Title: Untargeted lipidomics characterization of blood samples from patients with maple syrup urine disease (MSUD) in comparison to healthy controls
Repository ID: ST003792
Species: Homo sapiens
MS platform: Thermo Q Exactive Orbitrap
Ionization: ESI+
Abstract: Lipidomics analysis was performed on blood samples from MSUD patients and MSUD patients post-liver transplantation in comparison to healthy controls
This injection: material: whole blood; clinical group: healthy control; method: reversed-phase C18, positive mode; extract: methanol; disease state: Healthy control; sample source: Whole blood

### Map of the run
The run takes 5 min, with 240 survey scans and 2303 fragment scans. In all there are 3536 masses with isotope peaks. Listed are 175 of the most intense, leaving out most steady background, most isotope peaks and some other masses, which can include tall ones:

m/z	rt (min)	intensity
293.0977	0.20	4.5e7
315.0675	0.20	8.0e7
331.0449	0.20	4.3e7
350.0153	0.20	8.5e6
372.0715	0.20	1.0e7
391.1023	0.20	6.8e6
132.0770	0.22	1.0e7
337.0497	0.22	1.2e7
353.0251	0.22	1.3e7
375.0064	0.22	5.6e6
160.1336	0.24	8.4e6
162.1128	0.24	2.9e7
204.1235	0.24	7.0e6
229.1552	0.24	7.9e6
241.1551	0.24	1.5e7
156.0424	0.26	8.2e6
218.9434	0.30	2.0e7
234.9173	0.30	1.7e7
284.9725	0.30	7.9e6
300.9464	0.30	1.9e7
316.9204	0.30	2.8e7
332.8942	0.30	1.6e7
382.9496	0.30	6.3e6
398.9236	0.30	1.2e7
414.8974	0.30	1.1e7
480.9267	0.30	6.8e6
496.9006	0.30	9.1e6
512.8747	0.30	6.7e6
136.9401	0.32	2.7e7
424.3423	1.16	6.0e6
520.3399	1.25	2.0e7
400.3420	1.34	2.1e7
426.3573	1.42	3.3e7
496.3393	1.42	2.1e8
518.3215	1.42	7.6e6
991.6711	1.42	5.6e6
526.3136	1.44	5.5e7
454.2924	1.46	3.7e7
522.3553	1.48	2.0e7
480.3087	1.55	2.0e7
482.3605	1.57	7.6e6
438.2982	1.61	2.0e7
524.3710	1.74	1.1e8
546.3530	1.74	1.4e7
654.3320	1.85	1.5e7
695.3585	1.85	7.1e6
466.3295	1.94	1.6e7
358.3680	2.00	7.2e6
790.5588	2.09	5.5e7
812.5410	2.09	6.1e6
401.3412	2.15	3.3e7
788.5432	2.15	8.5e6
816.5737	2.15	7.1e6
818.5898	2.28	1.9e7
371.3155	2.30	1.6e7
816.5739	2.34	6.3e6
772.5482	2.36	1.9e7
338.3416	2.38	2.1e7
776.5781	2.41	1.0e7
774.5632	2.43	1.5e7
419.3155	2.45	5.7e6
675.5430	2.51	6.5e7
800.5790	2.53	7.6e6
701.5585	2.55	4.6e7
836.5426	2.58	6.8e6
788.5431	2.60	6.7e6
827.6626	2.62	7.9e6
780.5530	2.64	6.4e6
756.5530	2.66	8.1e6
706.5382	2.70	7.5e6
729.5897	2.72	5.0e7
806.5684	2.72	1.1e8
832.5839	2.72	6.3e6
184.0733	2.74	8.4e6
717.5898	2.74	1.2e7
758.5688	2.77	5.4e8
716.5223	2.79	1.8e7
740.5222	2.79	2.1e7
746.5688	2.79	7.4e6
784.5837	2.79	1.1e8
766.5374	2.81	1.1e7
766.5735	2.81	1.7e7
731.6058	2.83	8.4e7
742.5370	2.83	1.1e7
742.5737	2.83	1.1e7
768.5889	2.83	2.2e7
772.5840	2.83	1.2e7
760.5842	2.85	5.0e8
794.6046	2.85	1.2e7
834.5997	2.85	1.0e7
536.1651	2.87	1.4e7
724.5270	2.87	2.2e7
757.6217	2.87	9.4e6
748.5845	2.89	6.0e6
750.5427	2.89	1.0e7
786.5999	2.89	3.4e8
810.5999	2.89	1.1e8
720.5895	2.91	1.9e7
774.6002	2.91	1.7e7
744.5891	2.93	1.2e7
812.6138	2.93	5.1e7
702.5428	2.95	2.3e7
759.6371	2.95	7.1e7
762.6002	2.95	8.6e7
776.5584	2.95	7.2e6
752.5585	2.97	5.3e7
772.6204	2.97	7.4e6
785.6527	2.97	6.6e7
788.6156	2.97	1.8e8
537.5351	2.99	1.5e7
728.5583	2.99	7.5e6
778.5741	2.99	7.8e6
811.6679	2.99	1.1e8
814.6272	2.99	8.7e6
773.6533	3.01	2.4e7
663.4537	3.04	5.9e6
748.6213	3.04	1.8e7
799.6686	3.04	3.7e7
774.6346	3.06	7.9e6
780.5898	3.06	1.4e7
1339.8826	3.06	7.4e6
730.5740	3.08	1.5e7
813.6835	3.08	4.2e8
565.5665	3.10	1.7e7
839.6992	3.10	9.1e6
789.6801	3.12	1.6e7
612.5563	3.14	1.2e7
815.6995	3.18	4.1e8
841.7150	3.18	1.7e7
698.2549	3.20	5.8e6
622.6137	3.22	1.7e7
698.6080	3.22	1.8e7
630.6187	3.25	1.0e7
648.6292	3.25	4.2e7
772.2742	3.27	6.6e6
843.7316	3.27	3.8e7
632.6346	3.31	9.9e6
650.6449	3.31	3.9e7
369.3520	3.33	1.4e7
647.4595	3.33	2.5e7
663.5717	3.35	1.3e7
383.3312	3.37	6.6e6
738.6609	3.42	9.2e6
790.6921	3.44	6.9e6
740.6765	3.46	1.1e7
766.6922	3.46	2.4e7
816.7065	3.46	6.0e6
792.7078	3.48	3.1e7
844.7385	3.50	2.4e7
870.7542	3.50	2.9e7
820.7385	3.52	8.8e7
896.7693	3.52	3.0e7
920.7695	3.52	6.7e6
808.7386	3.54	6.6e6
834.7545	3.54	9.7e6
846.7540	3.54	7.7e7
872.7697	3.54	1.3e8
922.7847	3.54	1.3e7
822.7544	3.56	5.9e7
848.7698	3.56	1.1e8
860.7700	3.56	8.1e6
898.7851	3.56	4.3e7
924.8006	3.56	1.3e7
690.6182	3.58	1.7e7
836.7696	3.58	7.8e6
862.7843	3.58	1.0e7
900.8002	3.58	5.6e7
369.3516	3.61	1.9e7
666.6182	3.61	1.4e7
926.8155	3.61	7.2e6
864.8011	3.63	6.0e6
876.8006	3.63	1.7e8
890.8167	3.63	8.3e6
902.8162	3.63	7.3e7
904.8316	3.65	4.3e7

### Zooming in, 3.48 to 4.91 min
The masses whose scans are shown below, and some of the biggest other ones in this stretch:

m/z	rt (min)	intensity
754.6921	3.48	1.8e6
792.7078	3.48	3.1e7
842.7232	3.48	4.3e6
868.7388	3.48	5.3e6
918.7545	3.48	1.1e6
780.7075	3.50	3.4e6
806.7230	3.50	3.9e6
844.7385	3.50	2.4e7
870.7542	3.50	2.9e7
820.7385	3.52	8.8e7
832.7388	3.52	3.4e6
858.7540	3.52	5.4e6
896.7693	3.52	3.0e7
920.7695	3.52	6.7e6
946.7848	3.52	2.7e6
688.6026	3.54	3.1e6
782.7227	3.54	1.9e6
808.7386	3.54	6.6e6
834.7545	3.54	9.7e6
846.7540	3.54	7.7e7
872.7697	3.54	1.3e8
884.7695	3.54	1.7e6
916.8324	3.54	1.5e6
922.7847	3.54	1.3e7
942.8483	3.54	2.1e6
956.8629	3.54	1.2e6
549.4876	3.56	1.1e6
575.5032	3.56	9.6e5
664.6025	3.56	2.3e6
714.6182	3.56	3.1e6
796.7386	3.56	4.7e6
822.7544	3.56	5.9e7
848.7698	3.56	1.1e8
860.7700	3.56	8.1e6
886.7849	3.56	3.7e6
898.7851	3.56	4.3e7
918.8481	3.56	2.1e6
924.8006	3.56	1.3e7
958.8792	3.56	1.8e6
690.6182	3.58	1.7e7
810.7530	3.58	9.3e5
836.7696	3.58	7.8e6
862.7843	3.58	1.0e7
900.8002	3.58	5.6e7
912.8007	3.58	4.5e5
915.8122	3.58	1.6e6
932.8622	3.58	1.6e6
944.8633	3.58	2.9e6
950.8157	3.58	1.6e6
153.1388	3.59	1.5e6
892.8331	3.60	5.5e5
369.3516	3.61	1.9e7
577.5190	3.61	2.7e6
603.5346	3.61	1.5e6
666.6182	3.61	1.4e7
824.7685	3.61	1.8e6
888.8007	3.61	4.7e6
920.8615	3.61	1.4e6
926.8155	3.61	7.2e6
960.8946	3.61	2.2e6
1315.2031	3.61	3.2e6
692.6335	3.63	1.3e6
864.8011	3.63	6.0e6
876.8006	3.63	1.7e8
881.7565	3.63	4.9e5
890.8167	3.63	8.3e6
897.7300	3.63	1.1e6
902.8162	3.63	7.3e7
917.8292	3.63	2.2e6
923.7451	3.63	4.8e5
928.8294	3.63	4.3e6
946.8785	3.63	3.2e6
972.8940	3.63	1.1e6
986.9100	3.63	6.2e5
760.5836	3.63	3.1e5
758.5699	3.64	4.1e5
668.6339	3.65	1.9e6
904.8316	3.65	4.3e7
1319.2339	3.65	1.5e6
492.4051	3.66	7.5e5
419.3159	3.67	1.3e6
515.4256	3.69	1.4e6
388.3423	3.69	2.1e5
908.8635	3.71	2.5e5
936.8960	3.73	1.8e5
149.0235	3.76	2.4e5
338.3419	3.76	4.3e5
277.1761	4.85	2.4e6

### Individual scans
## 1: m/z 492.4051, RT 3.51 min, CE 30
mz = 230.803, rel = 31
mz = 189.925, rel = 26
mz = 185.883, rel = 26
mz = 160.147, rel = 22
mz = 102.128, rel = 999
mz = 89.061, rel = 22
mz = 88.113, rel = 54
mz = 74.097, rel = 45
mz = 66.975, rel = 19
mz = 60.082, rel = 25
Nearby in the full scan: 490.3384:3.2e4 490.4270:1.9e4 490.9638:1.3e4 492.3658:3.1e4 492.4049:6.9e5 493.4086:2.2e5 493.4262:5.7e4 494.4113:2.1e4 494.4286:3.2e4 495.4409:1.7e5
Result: Best ion formula, uncertain: C30H54NO4+. (p = 0.65).
Peak assignments: 102.128 C6H16N+ | 88.113 C5H14N+ | 74.097 C4H12N+

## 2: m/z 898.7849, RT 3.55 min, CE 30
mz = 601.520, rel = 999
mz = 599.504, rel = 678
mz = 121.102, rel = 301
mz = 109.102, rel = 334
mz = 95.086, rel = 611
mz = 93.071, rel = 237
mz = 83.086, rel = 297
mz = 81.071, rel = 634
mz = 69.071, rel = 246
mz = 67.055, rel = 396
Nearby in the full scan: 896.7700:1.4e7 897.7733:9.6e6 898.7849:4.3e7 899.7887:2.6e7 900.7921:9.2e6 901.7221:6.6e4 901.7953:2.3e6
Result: Best ion formula, uncertain: C55H105NNaO6+. Another ion of the same compound would help confirm this. (p = 0.82).
Peak assignments: 601.520 C37H70NaO4+ | 599.504 C37H68NaO4+ | 121.102 C9H13+ | 109.102 C8H13+ | 95.086 C7H11+ | 93.071 C7H9+ | 83.086 C6H11+ | 81.071 C6H9+ | 69.071 C5H9+ | 67.055 C5H7+

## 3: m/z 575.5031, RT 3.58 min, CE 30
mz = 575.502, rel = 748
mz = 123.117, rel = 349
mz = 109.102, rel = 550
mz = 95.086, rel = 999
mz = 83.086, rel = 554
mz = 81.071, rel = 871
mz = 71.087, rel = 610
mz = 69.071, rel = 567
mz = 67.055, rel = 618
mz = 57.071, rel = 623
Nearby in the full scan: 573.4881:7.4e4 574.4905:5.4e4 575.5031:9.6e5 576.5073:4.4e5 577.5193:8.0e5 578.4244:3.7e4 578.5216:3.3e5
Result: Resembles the [M+H-H2O]+ spectrum of DG 34:1 (m/z 577.5190); the precursor differs by -H2. Ion formula C37H67O4+. The link is tentative.
Peak assignments: 575.502 C37H67O4+ (precursor) | 123.117 C9H15+ | 109.102 C8H13+ | 95.086 C7H11+ | 83.086 C6H11+ | 81.071 C6H9+ | 71.087 C5H11+ | 69.071 C5H9+ | 67.055 C5H7+ | 57.071 C4H9+

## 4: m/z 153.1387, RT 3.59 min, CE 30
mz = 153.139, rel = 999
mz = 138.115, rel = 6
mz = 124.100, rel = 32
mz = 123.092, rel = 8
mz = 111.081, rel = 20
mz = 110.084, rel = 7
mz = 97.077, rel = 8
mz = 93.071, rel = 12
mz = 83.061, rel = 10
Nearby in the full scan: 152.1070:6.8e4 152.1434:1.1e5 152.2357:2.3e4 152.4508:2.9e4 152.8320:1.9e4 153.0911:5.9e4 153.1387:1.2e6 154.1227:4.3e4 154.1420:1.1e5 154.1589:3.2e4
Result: The ion is C9H17N2+. (p = 0.97).
Peak assignments: 153.139 C9H17N2+ (precursor) | 123.092 C7H11N2+ (loss of C2H6) | 97.077 C5H9N2+ (loss of C4H8) | 93.071 C7H9+ (loss of C2H8N2) | 83.061 C4H7N2+ (loss of C5H10)

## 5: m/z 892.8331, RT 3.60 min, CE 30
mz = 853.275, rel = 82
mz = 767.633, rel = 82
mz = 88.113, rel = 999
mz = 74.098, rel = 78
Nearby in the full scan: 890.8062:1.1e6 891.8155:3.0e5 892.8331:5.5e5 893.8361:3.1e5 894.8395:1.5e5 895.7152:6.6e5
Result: The ion is C56H110NO6+. (p = 0.90)

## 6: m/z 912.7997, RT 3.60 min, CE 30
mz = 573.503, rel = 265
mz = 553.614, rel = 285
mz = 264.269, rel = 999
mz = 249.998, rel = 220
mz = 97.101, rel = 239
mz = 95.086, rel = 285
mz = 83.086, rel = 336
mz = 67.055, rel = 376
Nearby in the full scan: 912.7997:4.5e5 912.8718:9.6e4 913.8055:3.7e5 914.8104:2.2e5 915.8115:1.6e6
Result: The ion is C56H107NNaO6+. Another ion of the same compound would help confirm this. (p = 0.91).
Peak assignments: 97.101 C7H13+ | 95.086 C7H11+ | 83.086 C6H11+ | 67.055 C5H7+

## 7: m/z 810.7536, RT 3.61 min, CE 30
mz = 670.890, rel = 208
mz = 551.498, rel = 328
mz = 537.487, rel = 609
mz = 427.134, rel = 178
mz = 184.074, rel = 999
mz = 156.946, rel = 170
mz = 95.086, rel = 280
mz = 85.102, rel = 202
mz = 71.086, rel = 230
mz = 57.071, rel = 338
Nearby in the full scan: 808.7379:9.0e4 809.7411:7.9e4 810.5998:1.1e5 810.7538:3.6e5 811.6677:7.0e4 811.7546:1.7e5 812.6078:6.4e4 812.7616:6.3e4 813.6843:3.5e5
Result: No confident match or formula.

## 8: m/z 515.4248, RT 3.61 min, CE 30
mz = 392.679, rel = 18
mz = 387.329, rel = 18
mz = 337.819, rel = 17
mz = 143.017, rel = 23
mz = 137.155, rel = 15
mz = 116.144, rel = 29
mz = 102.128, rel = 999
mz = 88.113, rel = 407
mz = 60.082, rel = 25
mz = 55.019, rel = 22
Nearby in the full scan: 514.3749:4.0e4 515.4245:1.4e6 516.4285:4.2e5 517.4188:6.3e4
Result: Candidate ion formulas, none certain: C29H59N2O3S+, score 0.28.

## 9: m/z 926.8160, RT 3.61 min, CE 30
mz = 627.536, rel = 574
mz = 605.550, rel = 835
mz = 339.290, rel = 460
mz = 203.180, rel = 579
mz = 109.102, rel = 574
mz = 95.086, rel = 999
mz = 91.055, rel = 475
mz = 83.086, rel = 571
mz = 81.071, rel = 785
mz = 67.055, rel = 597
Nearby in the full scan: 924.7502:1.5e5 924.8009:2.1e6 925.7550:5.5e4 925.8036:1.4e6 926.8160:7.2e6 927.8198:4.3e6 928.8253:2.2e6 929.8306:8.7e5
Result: Level 3: TG 56:5 | C59H104O6 | [M+NH4]+.
Peak assignments: 627.536 C41H71O4+ | 339.290 C21H39O3+ | 109.102 C8H13+ | 95.086 C7H11+ | 91.055 C7H7+ | 83.086 C6H11+ | 81.071 C6H9+ | 67.055 C5H7+

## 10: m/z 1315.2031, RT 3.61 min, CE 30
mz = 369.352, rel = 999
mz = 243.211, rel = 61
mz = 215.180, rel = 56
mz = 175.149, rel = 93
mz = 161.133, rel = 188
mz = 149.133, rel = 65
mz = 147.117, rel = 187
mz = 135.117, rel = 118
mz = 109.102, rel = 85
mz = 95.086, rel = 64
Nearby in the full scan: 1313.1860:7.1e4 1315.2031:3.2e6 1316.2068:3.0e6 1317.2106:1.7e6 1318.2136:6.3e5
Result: The ion is C90H156NO4+. Another ion of the same compound would help confirm this.

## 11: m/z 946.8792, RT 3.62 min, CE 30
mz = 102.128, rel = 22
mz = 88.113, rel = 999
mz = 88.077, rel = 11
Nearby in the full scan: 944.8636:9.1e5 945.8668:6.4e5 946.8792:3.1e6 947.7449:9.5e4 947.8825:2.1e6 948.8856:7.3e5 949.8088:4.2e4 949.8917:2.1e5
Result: The ion is C60H116NO6+. (p = 0.92)

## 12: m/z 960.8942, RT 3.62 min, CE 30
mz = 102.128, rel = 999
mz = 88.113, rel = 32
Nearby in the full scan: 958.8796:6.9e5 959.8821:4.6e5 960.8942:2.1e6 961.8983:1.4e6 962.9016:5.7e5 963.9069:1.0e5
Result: Best ion formula, uncertain: C61H118NO6+. (p = 0.51)

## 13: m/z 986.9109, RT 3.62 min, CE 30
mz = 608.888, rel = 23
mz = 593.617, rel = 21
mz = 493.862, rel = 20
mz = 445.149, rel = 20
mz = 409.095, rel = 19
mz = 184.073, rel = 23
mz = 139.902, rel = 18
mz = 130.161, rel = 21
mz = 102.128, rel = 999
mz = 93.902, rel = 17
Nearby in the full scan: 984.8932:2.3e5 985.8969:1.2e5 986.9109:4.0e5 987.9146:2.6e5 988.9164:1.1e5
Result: Best ion formula, uncertain: C63H120NO6+. (p = 0.80)

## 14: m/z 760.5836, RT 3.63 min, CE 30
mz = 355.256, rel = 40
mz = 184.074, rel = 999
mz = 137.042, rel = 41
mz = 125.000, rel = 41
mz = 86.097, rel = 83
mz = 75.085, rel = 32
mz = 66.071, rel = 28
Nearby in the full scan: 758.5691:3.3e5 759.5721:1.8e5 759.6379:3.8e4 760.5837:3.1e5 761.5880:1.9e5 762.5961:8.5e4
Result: phosphatidylcholine; PC 34:1; C42H82NO8P; [M+H]+. Sum composition; the individual chains are not resolved.
Peak assignments: 184.074 C5H15NO4P+ | 125.000 C2H6O4P+ | 86.097 C5H12N+

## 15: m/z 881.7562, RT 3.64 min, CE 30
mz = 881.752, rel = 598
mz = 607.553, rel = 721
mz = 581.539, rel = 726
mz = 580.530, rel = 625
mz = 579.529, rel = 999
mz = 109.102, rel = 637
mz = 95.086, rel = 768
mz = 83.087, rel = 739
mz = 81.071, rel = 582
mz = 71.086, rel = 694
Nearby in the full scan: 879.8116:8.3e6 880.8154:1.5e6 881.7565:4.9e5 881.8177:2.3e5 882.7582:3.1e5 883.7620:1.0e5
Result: No confident match or formula.

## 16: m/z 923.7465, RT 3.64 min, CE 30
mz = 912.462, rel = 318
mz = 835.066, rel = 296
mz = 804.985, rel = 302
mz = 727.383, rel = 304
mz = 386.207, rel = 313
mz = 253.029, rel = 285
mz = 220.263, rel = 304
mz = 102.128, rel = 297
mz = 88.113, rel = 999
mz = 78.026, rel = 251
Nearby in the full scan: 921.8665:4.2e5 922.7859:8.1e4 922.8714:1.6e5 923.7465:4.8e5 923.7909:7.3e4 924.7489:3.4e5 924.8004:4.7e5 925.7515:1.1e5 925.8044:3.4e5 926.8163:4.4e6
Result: The ion is C57H104KO6+. Another ion of the same compound would help confirm this. Much of the strong signal is not assigned to this ion.

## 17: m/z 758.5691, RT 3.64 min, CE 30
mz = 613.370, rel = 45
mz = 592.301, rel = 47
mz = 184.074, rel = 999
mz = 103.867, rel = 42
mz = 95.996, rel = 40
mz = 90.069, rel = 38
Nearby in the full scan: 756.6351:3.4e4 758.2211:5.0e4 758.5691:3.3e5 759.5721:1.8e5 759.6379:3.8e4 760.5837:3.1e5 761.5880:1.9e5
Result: PC 34:2, C42H80NO8P, [M+H]+; phosphatidylcholine by its class-specific fragments. Only the total of carbons and double bonds is known.
Peak assignments: 184.074 C5H15NO4P+

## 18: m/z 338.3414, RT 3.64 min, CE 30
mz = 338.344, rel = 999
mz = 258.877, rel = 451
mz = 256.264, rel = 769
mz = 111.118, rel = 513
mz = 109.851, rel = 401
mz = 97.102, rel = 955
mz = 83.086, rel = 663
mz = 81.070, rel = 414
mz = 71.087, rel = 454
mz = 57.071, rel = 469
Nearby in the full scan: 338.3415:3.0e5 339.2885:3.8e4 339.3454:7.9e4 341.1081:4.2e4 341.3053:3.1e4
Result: The ion is C22H44NO+. (p = 0.90).
Peak assignments: 338.344 C22H44NO+ (precursor) | 111.118 C8H15+ | 97.102 C7H13+ | 83.086 C6H11+ | 81.070 C6H9+ | 71.087 C5H11+ | 57.071 C4H9+

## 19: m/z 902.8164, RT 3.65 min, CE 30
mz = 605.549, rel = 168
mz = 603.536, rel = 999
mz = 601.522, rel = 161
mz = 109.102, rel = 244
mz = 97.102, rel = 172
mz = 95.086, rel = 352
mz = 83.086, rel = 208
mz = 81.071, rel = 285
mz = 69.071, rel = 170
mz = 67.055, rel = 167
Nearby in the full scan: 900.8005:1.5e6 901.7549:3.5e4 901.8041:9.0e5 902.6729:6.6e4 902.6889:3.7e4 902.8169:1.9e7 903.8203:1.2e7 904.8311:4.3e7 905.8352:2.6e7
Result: Level 3: TG 54:3 | C57H104O6 | [M+NH4]+.
Peak assignments: 601.522 C39H69O4+ | 109.102 C8H13+ | 97.102 C7H13+ | 95.086 C7H11+ | 83.086 C6H11+ | 81.071 C6H9+ | 69.071 C5H9+ | 67.055 C5H7+

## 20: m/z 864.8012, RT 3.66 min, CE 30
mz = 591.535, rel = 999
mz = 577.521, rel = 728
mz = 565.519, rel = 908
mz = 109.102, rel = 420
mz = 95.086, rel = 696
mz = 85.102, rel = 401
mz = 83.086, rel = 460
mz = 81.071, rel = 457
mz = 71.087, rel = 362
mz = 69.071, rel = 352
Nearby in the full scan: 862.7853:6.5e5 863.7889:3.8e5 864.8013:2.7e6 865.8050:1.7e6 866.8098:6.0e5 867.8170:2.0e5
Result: Level 3: TG 51:1 | C54H102O6 | [M+NH4]+. Only the total of carbons and double bonds is known.
Peak assignments: 577.521 C37H69O4+ | 109.102 C8H13+ | 95.086 C7H11+ | 85.102 C6H13+ | 83.086 C6H11+ | 81.071 C6H9+ | 71.087 C5H11+ | 69.071 C5H9+

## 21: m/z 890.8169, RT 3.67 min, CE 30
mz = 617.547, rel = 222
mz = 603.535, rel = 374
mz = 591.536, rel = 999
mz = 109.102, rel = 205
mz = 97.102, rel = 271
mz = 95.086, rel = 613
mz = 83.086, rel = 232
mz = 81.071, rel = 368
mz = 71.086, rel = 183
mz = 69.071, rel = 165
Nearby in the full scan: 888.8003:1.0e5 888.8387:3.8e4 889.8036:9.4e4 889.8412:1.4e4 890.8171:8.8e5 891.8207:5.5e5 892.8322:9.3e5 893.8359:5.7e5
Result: triacylglycerol; TG 53:2; C56H104O6; [M+NH4]+.
Peak assignments: 591.536 C38H71O4+ | 109.102 C8H13+ | 97.102 C7H13+ | 95.086 C7H11+ | 83.086 C6H11+ | 81.071 C6H9+ | 71.086 C5H11+ | 69.071 C5H9+

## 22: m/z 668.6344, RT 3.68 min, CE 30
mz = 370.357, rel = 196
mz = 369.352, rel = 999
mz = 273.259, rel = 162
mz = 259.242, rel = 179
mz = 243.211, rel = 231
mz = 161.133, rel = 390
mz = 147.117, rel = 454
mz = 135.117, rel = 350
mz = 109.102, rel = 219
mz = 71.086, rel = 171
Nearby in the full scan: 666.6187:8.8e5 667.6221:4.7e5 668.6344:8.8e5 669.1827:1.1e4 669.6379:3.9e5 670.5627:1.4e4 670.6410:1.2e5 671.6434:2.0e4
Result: The ion is C45H82NO2+.

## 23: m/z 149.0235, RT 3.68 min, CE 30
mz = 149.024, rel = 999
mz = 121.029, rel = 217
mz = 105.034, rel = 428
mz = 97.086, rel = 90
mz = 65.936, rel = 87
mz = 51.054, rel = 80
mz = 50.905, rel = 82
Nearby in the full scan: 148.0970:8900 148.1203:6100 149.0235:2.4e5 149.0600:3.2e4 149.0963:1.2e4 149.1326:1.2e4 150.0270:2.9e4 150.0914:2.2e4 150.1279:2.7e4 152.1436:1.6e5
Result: The ion is C8H5O3+. (p = 0.97).
Peak assignments: 149.024 C8H5O3+ (precursor) | 121.029 C7H5O2+ (loss of CO) | 105.034 C7H5O+ (loss of CO2)

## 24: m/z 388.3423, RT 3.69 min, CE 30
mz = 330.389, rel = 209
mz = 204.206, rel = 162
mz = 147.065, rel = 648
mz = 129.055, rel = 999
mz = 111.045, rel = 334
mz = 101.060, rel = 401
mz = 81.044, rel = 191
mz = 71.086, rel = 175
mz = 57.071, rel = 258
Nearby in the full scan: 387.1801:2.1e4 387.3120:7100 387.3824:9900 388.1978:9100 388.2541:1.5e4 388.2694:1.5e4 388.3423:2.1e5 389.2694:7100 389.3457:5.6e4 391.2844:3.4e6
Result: The ion is C22H46NO4+. (p = 1.00).
Peak assignments: 147.065 C6H11O4+ | 129.055 C6H9O3+ | 111.045 C6H7O2+ | 101.060 C5H9O2+ | 71.086 C5H11+ | 57.071 C4H9+

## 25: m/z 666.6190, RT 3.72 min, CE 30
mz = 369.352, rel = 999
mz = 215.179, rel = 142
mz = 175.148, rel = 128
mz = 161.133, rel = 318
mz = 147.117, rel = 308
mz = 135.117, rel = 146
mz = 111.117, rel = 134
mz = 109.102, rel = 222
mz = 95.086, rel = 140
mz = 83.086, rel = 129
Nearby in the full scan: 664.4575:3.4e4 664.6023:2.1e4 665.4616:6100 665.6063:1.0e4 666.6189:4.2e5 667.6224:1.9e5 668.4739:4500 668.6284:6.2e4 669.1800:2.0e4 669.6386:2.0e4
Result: CE 18:2, C45H76O2, [M+NH4]+; cholesteryl ester by its class-specific fragments.
Peak assignments: 369.352 C27H45+ | 175.148 C13H19+ | 161.133 C12H17+ | 147.117 C11H15+ | 111.117 C8H15+ | 109.102 C8H13+ | 95.086 C7H11+ | 83.086 C6H11+

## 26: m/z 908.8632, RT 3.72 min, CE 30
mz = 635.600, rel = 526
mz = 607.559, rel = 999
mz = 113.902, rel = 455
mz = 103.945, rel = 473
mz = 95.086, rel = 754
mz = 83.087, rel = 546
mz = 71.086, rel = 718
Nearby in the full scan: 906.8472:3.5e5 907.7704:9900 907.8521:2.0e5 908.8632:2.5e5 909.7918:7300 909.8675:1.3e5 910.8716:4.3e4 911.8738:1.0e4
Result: The ion is C57H114NO6+. (p = 0.97). Class: Glycerolipids.
Peak assignments: 635.600 C41H79O4+ | 95.086 C7H11+ | 83.087 C6H11+ | 71.086 C5H11+

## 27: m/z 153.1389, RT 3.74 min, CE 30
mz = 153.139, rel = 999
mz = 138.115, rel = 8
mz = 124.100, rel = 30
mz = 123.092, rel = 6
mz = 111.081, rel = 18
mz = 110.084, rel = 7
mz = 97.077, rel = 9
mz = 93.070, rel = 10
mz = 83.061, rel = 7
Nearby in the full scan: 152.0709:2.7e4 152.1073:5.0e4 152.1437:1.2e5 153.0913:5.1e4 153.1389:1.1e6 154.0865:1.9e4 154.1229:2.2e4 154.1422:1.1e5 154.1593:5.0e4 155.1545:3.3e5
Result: The ion is C9H17N2+. (p = 0.97).
Peak assignments: 153.139 C9H17N2+ (precursor) | 123.092 C7H11N2+ (loss of C2H6) | 97.077 C5H9N2+ (loss of C4H8) | 93.070 C7H9+ (loss of C2H8N2) | 83.061 C4H7N2+ (loss of C5H10)

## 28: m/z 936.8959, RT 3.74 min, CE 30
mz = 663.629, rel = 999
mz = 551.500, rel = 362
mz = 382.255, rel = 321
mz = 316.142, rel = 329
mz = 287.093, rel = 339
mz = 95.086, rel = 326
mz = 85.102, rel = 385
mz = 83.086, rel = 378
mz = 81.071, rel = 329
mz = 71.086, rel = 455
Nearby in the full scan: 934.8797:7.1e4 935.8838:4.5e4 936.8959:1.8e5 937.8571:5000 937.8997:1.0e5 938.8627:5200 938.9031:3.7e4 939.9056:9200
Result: The ion is C59H118NO6+.

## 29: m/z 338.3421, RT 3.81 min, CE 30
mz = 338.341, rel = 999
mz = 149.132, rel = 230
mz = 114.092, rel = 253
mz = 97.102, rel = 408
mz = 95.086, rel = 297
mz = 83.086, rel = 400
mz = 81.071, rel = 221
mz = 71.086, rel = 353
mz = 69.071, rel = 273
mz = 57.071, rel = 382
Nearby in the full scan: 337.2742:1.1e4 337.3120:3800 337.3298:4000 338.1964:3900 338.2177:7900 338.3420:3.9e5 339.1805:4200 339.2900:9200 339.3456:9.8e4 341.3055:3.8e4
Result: C22H43NO, [M+H]+: FA 22:1 amide or an isomer (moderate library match).
Peak assignments: 338.341 C22H44NO+ (precursor) | 114.092 C6H12NO+ | 97.102 C7H13+ | 95.086 C7H11+ | 83.086 C6H11+ | 81.071 C6H9+ | 71.086 C5H11+ | 69.071 C5H9+ | 57.071 C4H9+

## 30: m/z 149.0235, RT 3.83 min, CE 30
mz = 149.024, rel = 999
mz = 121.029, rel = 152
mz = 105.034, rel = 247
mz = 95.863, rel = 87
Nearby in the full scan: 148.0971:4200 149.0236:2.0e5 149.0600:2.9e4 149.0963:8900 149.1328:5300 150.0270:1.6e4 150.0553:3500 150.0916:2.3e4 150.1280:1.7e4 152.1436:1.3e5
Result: The ion is C8H5O3+. Possibly formed in the source. (p = 0.97).
Peak assignments: 149.024 C8H5O3+ (precursor) | 121.029 C7H5O2+ (loss of CO) | 105.034 C7H5O+ (loss of CO2)

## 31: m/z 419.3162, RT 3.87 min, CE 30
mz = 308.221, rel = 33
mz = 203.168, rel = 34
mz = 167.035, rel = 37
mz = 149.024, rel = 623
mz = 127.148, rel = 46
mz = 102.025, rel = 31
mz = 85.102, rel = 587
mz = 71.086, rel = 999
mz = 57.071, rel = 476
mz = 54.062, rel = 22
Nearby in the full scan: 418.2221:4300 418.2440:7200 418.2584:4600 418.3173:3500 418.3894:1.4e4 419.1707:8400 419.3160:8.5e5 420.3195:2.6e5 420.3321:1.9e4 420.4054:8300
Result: Precursor ion composition C26H43O4+; no structure assigned.
Peak assignments: 149.024 C8H5O3+ | 127.148 C9H19+ | 85.102 C6H13+ | 71.086 C5H11+ | 57.071 C4H9+

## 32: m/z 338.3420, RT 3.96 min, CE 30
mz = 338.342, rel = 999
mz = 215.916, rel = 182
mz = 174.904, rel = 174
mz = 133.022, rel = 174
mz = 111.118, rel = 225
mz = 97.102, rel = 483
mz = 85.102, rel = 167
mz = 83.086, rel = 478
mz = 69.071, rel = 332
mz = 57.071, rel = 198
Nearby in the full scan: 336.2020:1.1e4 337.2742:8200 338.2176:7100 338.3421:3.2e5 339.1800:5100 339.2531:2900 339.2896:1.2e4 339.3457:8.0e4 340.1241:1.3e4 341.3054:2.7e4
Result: The ion is C22H44NO+. (p = 0.97).
Peak assignments: 338.342 C22H44NO+ (precursor) | 111.118 C8H15+ | 97.102 C7H13+ | 85.102 C6H13+ | 83.086 C6H11+ | 69.071 C5H9+ | 57.071 C4H9+

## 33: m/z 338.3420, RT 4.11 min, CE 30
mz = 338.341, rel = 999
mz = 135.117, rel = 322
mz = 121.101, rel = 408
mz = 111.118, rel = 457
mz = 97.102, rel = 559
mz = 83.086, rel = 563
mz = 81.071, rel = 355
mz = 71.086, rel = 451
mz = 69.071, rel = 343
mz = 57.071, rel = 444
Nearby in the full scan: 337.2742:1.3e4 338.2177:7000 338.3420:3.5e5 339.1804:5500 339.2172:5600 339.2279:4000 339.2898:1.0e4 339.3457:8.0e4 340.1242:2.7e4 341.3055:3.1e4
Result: [M+H]+ of C22H43NO. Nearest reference: FA 22:1 amide; the fit is partial.
Peak assignments: 338.341 C22H44NO+ (precursor) | 121.101 C9H13+ | 111.118 C8H15+ | 97.102 C7H13+ | 83.086 C6H11+ | 81.071 C6H9+ | 71.086 C5H11+ | 69.071 C5H9+ | 57.071 C4H9+

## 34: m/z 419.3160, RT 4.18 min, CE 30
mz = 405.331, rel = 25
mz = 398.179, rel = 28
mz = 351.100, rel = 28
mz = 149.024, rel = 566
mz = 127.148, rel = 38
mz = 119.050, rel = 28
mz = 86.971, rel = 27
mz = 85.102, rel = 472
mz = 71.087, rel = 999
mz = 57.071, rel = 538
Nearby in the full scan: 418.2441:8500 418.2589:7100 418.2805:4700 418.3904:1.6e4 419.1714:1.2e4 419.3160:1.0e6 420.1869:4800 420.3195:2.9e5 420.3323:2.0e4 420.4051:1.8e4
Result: The ion is best explained as C26H43O4+.
Peak assignments: 149.024 C8H5O3+ | 85.102 C6H13+ | 71.087 C5H11+ | 57.071 C4H9+

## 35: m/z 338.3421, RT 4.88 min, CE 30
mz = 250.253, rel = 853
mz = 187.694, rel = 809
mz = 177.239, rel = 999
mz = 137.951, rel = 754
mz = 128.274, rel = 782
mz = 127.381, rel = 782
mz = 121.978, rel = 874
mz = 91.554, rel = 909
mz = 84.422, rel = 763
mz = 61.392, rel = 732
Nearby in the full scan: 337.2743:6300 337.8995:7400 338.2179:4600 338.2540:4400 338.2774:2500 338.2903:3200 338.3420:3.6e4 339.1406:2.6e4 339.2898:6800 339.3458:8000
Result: The ion is C22H44NO+. This scan alone may not settle the call. Much of the strong signal is not assigned to this ion.

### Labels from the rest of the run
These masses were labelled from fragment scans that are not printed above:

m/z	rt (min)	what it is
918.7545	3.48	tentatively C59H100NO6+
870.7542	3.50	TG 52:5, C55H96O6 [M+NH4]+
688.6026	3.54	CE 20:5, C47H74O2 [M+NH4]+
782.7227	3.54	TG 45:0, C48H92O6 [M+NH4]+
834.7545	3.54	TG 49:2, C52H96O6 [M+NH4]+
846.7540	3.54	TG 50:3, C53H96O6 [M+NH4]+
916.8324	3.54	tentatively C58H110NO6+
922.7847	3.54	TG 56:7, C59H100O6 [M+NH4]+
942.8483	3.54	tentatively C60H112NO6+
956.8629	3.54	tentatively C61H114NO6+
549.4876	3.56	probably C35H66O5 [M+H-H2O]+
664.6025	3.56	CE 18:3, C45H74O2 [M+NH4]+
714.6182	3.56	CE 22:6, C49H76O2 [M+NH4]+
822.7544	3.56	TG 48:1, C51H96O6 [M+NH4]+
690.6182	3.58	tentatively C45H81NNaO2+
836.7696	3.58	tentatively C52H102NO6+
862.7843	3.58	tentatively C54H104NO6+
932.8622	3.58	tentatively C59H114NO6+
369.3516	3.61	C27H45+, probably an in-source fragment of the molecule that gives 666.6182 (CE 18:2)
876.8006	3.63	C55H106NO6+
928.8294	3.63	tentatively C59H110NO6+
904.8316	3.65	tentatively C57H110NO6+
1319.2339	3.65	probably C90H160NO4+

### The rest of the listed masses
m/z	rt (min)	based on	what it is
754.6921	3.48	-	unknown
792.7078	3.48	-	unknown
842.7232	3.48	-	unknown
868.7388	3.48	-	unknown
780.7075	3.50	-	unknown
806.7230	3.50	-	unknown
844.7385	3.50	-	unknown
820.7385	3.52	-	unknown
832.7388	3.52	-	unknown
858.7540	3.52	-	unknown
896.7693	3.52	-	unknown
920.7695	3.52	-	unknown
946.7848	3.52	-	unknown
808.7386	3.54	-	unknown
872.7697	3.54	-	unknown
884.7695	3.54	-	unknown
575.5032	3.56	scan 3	C37H67O4+
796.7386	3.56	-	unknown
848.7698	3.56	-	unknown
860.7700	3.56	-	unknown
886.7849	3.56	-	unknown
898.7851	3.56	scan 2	tentatively C55H105NNaO6+
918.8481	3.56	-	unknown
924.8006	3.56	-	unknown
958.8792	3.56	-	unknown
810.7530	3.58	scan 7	unknown
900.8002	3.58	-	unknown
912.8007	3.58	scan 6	probably C56H107NNaO6+
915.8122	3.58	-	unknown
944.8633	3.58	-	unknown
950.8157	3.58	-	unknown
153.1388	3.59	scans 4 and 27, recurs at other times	C9H17N2+ (perhaps background, or a peak's tail)
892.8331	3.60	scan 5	C56H110NO6+
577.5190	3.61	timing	probably an in-source fragment of the molecule that gives 864.8011 (TG 51:1)
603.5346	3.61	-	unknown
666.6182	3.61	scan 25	CE 18:2, C45H76O2 [M+NH4]+
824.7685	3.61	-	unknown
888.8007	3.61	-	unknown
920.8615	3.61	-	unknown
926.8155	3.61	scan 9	TG 56:5, C59H104O6 [M+NH4]+
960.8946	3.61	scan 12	tentatively C61H118NO6+
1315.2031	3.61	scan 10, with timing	probably [2M+NH4]+ of the molecule that gives 666.6182 (CE 18:2)
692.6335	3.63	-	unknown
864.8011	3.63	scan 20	TG 51:1, C54H102O6 [M+NH4]+
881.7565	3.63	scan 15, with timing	probably [M+Na]+ of the molecule that gives 876.8006 (C55H102O6)
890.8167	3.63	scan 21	TG 53:2, C56H104O6 [M+NH4]+
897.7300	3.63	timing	probably [M+K]+ of the molecule that gives 876.8006 (C55H102O6)
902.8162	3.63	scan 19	TG 54:3, C57H104O6 [M+NH4]+
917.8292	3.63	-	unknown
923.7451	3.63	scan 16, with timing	probably [M+K]+ of the molecule that gives 902.8162 (TG 54:3)
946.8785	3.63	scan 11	C60H116NO6+
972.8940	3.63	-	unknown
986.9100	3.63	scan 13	tentatively C63H120NO6+
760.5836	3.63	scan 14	PC 34:1, C42H82NO8P [M+H]+
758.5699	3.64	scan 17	PC 34:2, C42H80NO8P [M+H]+
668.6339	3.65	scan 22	probably C45H82NO2+
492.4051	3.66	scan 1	tentatively C30H54NO4+
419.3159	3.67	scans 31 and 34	C26H43O4+
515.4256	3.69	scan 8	unknown
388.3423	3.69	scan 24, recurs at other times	C22H46NO4+ (perhaps background, or a peak's tail)
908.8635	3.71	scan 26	C57H114NO6+
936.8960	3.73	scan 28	probably C59H118NO6+
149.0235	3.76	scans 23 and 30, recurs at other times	C8H5O3+ (perhaps background, or a peak's tail)
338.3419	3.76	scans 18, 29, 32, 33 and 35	tentatively FA 22:1 amide or an isomer, C22H43NO [M+H]+, usually a lab contaminant
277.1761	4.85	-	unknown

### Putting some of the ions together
- At 3.61 min, 3 masses probably come from one molecule, CE 18:2 (C45H76O2): 666.6182 [M+NH4]+, 1315.2031 [2M+NH4]+ and 369.3516 fragment.
- At 3.63 min, 2 masses probably come from one molecule, TG 54:3 (C57H104O6): 902.8162 [M+NH4]+ and 923.7451 [M+K]+.
- At 3.63 min, 2 masses probably come from one molecule, TG 51:1 (C54H102O6): 864.8011 [M+NH4]+ and 577.5190 fragment.
- At 3.63 min, 3 masses probably come from one molecule, C55H102O6: 876.8006 [M+NH4]+, 881.7565 [M+Na]+ and 897.7300 [M+K]+.